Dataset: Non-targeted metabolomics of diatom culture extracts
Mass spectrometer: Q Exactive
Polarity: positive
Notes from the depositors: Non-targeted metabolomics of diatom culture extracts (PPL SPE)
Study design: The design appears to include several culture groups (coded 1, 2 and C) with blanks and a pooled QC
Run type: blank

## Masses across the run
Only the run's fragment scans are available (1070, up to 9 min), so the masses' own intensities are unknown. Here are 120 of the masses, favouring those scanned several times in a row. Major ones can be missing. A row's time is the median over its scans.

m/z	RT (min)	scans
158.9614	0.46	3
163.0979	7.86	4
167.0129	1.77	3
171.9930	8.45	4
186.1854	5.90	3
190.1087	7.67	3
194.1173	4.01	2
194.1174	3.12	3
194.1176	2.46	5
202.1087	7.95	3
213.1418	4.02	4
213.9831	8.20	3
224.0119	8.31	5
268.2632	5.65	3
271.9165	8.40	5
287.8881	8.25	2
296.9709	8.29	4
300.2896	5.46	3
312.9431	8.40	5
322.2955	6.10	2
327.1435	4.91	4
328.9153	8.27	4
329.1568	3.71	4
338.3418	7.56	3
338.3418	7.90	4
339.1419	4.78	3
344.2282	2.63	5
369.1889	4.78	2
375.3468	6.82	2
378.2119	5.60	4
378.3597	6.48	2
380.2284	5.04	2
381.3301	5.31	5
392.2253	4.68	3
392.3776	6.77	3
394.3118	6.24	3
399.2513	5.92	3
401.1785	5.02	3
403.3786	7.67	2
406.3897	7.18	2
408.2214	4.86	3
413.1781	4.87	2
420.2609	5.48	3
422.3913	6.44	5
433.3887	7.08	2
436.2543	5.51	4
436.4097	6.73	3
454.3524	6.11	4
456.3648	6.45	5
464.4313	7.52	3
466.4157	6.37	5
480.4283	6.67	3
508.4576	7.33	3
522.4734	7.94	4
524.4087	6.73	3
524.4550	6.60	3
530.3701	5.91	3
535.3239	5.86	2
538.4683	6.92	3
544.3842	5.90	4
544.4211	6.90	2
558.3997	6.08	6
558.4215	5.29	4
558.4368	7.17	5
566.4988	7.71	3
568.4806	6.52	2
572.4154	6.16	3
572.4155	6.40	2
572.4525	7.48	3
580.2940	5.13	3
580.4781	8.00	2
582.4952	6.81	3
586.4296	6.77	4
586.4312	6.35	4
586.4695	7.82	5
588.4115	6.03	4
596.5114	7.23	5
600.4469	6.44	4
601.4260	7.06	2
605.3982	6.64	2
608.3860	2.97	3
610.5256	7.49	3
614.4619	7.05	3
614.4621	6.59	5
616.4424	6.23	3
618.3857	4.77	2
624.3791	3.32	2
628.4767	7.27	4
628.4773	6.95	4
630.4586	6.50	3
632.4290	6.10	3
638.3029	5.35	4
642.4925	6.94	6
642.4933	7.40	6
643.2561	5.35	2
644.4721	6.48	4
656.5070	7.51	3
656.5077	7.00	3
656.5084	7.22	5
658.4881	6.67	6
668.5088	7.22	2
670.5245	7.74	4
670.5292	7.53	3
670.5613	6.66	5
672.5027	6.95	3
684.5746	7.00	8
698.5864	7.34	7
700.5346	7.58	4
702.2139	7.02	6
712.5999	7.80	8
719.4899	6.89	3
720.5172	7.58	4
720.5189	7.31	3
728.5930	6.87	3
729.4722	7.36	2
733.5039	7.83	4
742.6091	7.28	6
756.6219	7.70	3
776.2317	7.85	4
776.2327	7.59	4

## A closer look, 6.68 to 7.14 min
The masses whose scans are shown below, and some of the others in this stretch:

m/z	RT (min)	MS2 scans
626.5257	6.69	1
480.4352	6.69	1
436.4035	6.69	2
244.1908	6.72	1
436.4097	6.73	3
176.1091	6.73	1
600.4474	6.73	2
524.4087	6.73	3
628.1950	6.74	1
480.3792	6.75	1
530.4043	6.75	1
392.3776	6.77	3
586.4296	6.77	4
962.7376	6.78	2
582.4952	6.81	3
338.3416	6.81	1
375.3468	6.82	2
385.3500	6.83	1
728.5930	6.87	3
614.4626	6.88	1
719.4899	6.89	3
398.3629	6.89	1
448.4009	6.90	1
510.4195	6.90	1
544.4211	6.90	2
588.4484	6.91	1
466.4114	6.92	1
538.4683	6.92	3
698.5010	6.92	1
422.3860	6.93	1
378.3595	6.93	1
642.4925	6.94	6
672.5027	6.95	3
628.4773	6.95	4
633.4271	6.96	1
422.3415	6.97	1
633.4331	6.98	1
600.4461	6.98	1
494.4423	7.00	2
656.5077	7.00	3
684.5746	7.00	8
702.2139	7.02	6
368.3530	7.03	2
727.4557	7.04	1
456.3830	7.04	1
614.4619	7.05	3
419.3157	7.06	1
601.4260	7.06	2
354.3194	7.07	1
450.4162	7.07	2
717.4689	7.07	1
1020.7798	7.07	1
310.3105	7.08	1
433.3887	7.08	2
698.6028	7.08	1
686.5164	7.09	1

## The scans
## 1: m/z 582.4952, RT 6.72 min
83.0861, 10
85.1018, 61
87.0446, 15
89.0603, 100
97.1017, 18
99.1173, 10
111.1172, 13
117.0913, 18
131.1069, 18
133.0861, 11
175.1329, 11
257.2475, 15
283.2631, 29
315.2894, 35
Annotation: C31H68NO8+; most likely C31H64O8 as [M+NH4]+. No structure assigned. Estimated probability 0.92. Likely class: Organooxygen compounds.

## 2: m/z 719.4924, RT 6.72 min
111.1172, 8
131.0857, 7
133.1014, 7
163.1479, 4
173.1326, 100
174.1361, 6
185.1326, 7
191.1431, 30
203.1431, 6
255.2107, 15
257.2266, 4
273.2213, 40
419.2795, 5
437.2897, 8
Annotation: Fragments with one fitting formula: 173.1326 C13H17+, 133.1014 C10H13+, 131.0857 C10H11+, 111.1172 C8H15+.

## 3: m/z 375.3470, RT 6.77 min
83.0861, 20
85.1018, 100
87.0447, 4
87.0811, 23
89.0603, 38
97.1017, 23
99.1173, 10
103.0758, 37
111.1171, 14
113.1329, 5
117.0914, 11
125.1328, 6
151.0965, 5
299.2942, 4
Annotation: Fragments: 111.1171 C8H15+, 103.0758 C5H11O2+, 97.1017 C7H13+, 87.0811 C5H11O+, 85.1018 C6H13+, 83.0861 C6H11+. C22H47O4+; most likely C22H46O4 as [M+H]+. No structure assigned. Estimated probability 0.97.
Chance of each structure for C22H46O4 [M+H]+:
- 2-[2-(2-hexadecoxyethoxy)ethoxy]ethanol, CCCCCCCCCCCCCCCCOCCOCCOCCO 0.08
- CCCCCCCCCCCCCOCC(C)OCC(C)OCC(C)O (in silico) 0.05
- not listed 0.87

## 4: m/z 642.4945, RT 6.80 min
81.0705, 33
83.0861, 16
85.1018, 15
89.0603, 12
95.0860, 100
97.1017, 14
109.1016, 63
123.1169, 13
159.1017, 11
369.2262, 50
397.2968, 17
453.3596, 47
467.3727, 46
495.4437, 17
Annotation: Ion formula probably C36H68NO8+. Estimated probability 0.66.

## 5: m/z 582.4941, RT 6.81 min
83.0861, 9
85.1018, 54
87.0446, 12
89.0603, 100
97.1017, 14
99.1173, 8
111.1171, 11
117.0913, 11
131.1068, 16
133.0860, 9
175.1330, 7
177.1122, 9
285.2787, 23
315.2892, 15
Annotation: C31H68NO8+; most likely C31H64O8 as [M+NH4]+. No structure assigned. Estimated probability 0.93. Likely class: Organooxygen compounds.

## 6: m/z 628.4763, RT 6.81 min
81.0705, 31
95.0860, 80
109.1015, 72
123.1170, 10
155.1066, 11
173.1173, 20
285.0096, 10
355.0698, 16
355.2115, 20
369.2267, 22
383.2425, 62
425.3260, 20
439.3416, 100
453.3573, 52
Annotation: Ion formula probably C35H66NO8+.

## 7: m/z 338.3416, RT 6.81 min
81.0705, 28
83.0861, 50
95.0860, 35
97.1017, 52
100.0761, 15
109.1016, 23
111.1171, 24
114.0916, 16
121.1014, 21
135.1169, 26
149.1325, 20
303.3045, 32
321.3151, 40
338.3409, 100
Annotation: Peaks explained: 321.3151 C22H41O+, 97.1017 C7H13+, 95.0860 C7H11+, 83.0861 C6H11+. C22H44NO+; most likely C22H43NO as [M+H]+. No structure assigned. Estimated probability 0.98. Likely class: Fatty Acyls.

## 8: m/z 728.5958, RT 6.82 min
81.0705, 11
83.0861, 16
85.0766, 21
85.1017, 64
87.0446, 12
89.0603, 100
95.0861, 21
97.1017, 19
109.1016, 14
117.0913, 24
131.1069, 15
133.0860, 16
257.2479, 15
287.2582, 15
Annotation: Fragments with one fitting formula: 97.1017 C7H13+, 95.0861 C7H11+, 89.0603 C4H9O2+, 85.1017 C6H13+, 85.0766 C4H9N2+.

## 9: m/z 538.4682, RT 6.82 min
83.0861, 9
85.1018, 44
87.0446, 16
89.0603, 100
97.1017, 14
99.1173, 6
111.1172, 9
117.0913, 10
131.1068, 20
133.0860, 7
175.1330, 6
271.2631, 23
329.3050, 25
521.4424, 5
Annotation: C29H64NO7+; most likely C29H60O7 as [M+NH4]+. No structure assigned. Estimated probability 0.96. Likely class: Organooxygen compounds.

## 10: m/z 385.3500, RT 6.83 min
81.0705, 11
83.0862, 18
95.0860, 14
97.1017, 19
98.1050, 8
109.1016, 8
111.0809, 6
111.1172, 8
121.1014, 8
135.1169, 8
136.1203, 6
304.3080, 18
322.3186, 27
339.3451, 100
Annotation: Losses from the precursor: CH2O2 to 339.3451. Fragments with one fitting formula: 109.1016 C8H13+, 97.1017 C7H13+, 95.0860 C7H11+, 83.0862 C6H11+, 81.0705 C6H9+.

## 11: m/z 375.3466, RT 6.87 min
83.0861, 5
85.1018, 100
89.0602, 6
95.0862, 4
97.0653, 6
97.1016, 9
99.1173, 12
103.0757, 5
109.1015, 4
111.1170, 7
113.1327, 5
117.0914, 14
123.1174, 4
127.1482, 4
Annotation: C22H47O4+; most likely C22H46O4 as [M+H]+. No structure assigned. Estimated probability 0.93.
Chance of each structure for C22H46O4 [M+H]+:
- 2-[2-(2-hexadecoxyethoxy)ethoxy]ethanol, CCCCCCCCCCCCCCCCOCCOCCOCCO 0.08
- CCCCCCCCCCCCCOCC(C)OCC(C)OCC(C)O (in silico) 0.05
- not listed 0.87

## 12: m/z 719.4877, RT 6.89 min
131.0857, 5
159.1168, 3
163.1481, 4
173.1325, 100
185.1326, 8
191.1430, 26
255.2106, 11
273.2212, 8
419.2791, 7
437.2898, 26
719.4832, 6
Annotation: Candidate ion formulas, none certain: C45H67O7+ 0.76. Top candidate: [M+H]+ of C45H66O7. Fragments with one fitting formula: 173.1325 C13H17+, 131.0857 C10H11+.

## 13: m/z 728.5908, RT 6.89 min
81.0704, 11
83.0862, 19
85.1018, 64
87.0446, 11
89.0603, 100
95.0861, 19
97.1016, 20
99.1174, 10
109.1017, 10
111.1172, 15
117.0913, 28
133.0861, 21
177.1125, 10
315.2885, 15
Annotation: C38H82NO11+; most likely C38H78O11 as [M+NH4]+. No structure assigned. Estimated probability 0.93. Likely class: Organooxygen compounds.
Chance of each structure for C38H78O11 [M+NH4]+:
- CCCCCCCCCCCCCOCC(C)OCC(C)OCC(C)OCC(C)OCC(C)OCCOCCOCCOCCOCCO 0.13
- CCCCCCCCCCCCCCOCC(C)OCC(C)OCC(C)OCC(C)OCCOCCOCCOCCOCCOCCO 0.06
- CCCCCCCCCCCCCCCCCCOCCOCCOCCOCCOCCOCCOCCOCCOCCOCCO 0.05
- not listed 0.76

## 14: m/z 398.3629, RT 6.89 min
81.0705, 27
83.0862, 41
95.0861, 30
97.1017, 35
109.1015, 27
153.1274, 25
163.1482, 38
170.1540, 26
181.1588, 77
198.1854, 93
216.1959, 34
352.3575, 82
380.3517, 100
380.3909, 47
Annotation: C24H48NO3+; most likely C24H47NO3 as [M+H]+. No structure assigned. Estimated probability 0.84.

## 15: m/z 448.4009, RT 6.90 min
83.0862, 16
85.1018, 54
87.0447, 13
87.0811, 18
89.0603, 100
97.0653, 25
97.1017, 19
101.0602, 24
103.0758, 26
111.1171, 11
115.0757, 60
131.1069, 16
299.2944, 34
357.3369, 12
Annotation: Ion formula probably C25H54NO5+. Another ion of the same compound would help confirm this. Estimated probability 0.58.

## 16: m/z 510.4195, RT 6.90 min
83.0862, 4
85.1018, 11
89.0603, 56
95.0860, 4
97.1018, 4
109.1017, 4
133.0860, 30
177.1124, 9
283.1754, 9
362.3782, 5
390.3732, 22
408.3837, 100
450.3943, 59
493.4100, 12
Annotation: Fragments with one fitting formula: 89.0603 C4H9O2+, 85.1018 C6H13+.

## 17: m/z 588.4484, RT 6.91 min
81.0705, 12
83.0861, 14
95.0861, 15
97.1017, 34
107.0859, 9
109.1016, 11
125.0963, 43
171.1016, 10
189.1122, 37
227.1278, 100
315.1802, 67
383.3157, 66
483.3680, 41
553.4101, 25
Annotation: Ion formula probably C32H62NO8+.

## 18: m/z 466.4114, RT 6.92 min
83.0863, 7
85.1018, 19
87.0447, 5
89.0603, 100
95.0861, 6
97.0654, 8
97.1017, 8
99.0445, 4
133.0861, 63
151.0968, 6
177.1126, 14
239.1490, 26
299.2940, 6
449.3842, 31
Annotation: Tentatively CCCCCCCCCCCCCCCOCCOCCOCCOCCOCCO or a related isomer (C25H52O6, [M+NH4]+). Estimated probability 0.52. Likely class: Organooxygen compounds.

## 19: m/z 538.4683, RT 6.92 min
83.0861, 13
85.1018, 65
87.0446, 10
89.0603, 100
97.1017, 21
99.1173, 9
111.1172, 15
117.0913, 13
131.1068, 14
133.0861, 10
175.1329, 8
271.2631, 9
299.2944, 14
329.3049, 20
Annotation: C29H64NO7+; most likely C29H60O7 as [M+NH4]+. No structure assigned. Estimated probability 0.95. Likely class: Organooxygen compounds.

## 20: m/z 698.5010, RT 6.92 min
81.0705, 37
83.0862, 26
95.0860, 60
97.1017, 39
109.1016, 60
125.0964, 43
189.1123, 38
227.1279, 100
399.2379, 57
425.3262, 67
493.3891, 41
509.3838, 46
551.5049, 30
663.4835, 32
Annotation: Candidate ion formulas, none certain: C42H68NO7+ 0.41. Fragments with one fitting formula: 109.1016 C8H13+, 97.1017 C7H13+, 95.0860 C7H11+, 83.0862 C6H11+, 81.0705 C6H9+.

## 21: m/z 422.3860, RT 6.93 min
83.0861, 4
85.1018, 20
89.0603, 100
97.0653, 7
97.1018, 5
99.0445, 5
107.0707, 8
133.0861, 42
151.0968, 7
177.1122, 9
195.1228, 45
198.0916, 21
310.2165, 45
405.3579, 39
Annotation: Tentatively 2-[2-[2-(2-pentadecoxyethoxy)ethoxy]ethoxy]ethanol, CCCCCCCCCCCCCCCOCCOCCOCCOCCO or a related isomer (C23H48O5, [M+NH4]+). Estimated probability 0.52. Likely class: Organooxygen compounds.

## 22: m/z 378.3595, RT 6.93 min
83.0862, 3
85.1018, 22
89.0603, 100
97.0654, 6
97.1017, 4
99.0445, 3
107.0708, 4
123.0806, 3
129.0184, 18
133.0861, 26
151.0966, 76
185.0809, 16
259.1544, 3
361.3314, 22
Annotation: Tentatively 2-[2-(2-pentadecoxyethoxy)ethoxy]ethanol, CCCCCCCCCCCCCCCOCCOCCOCCO or a related isomer (C21H44O4, [M+NH4]+). Estimated probability 0.64. Likely class: Organooxygen compounds.

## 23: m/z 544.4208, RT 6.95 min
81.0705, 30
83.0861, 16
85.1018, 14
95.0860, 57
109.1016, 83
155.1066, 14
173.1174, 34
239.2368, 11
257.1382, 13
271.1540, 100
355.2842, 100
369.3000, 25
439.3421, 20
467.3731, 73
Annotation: Ion formula probably C30H58NO7+. Estimated probability 0.66.

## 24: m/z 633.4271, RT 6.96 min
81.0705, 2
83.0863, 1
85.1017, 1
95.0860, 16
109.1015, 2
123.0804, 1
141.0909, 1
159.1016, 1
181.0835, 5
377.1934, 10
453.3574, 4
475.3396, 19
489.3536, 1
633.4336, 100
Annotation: Fragments with one fitting formula: 109.1015 C8H13+, 95.0860 C7H11+, 85.1017 C6H13+, 83.0863 C6H11+, 81.0705 C6H9+.

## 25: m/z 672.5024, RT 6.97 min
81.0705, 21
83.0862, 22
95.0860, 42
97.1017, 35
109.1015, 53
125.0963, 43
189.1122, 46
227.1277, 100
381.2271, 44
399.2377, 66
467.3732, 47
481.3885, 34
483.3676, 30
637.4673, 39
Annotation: Fragment formulas: 399.2377 C21H35O7+, 227.1277 C12H19O4+. Ion formula probably C37H70NO9+.

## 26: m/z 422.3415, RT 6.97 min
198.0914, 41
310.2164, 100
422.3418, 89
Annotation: Fragments: 310.2164 C21H28NO+, 198.0914 C13H12NO+. The ion is C29H44NO+. Estimated probability 1.00.

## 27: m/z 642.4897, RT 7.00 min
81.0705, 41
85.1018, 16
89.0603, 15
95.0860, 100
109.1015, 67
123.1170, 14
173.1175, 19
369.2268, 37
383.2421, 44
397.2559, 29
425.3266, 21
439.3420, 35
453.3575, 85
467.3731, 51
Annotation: Ion formula probably C36H68NO8+. Estimated probability 0.66.

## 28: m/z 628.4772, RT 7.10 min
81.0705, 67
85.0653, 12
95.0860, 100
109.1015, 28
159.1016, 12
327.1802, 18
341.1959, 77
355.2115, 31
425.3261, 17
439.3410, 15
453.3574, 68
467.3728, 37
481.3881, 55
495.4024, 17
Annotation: Assigned ions: 341.1959 C18H29O6+, 95.0860 C7H11+. Ion formula probably C35H66NO8+.

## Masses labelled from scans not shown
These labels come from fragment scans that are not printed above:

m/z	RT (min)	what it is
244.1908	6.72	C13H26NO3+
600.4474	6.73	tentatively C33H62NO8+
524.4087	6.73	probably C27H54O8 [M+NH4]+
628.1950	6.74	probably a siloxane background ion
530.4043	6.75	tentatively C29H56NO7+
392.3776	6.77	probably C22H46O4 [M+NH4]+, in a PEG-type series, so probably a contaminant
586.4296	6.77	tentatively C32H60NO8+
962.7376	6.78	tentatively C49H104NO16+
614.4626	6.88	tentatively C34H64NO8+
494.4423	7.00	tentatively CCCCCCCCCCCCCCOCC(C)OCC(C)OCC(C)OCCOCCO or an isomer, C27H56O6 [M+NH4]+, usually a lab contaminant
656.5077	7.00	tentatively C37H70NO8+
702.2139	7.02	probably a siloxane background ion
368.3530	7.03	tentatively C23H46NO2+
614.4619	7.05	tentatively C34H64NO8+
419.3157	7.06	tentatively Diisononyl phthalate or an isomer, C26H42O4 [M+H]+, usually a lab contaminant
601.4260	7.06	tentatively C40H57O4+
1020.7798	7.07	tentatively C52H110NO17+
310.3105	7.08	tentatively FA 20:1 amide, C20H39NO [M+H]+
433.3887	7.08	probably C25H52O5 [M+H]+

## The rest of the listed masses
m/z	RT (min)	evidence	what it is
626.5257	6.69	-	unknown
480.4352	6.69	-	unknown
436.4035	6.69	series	likely an ethoxylated polymer, in a series with steps of C2H4O
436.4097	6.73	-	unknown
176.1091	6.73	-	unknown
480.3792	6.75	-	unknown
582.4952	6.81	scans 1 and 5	probably C31H64O8 [M+NH4]+, in a PEG-type series, so probably a contaminant
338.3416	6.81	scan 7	probably C22H43NO [M+H]+
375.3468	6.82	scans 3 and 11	probably C22H46O4 [M+H]+
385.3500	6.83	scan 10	unknown
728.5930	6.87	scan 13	probably C38H78O11 [M+NH4]+
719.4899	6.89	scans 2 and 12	unknown
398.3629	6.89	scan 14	probably C24H47NO3 [M+H]+
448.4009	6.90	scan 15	tentatively C25H54NO5+
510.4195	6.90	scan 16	unknown
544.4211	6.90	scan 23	tentatively C30H58NO7+
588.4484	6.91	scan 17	tentatively C32H62NO8+
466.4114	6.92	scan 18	tentatively CCCCCCCCCCCCCCCOCCOCCOCCOCCOCCO or an isomer, C25H52O6 [M+NH4]+, usually a lab contaminant
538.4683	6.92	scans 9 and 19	probably C29H60O7 [M+NH4]+, in a PEG-type series, so probably a contaminant
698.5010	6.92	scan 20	unknown
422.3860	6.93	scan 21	tentatively 2-[2-[2-(2-pentadecoxyethoxy)ethoxy]ethoxy]ethanol or an isomer, C23H48O5 [M+NH4]+, usually a lab contaminant
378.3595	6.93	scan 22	tentatively 2-[2-(2-pentadecoxyethoxy)ethoxy]ethanol or an isomer, C21H44O4 [M+NH4]+, usually a lab contaminant
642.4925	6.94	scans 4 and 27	tentatively C36H68NO8+
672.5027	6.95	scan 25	tentatively C37H70NO9+
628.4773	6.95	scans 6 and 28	tentatively C35H66NO8+
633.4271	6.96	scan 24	unknown
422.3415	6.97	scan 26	C29H44NO+
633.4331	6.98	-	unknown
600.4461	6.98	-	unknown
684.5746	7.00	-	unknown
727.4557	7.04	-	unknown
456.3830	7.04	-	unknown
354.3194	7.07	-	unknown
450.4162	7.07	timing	probably [M+NH4]+ of the molecule that gives 433.3887 (C25H52O5)
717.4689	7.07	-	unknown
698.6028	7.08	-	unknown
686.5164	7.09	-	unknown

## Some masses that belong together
- At 7.08 min, 2 masses probably come from one molecule, C25H52O5: 433.3887 [M+H]+ and 450.4162 [M+NH4]+.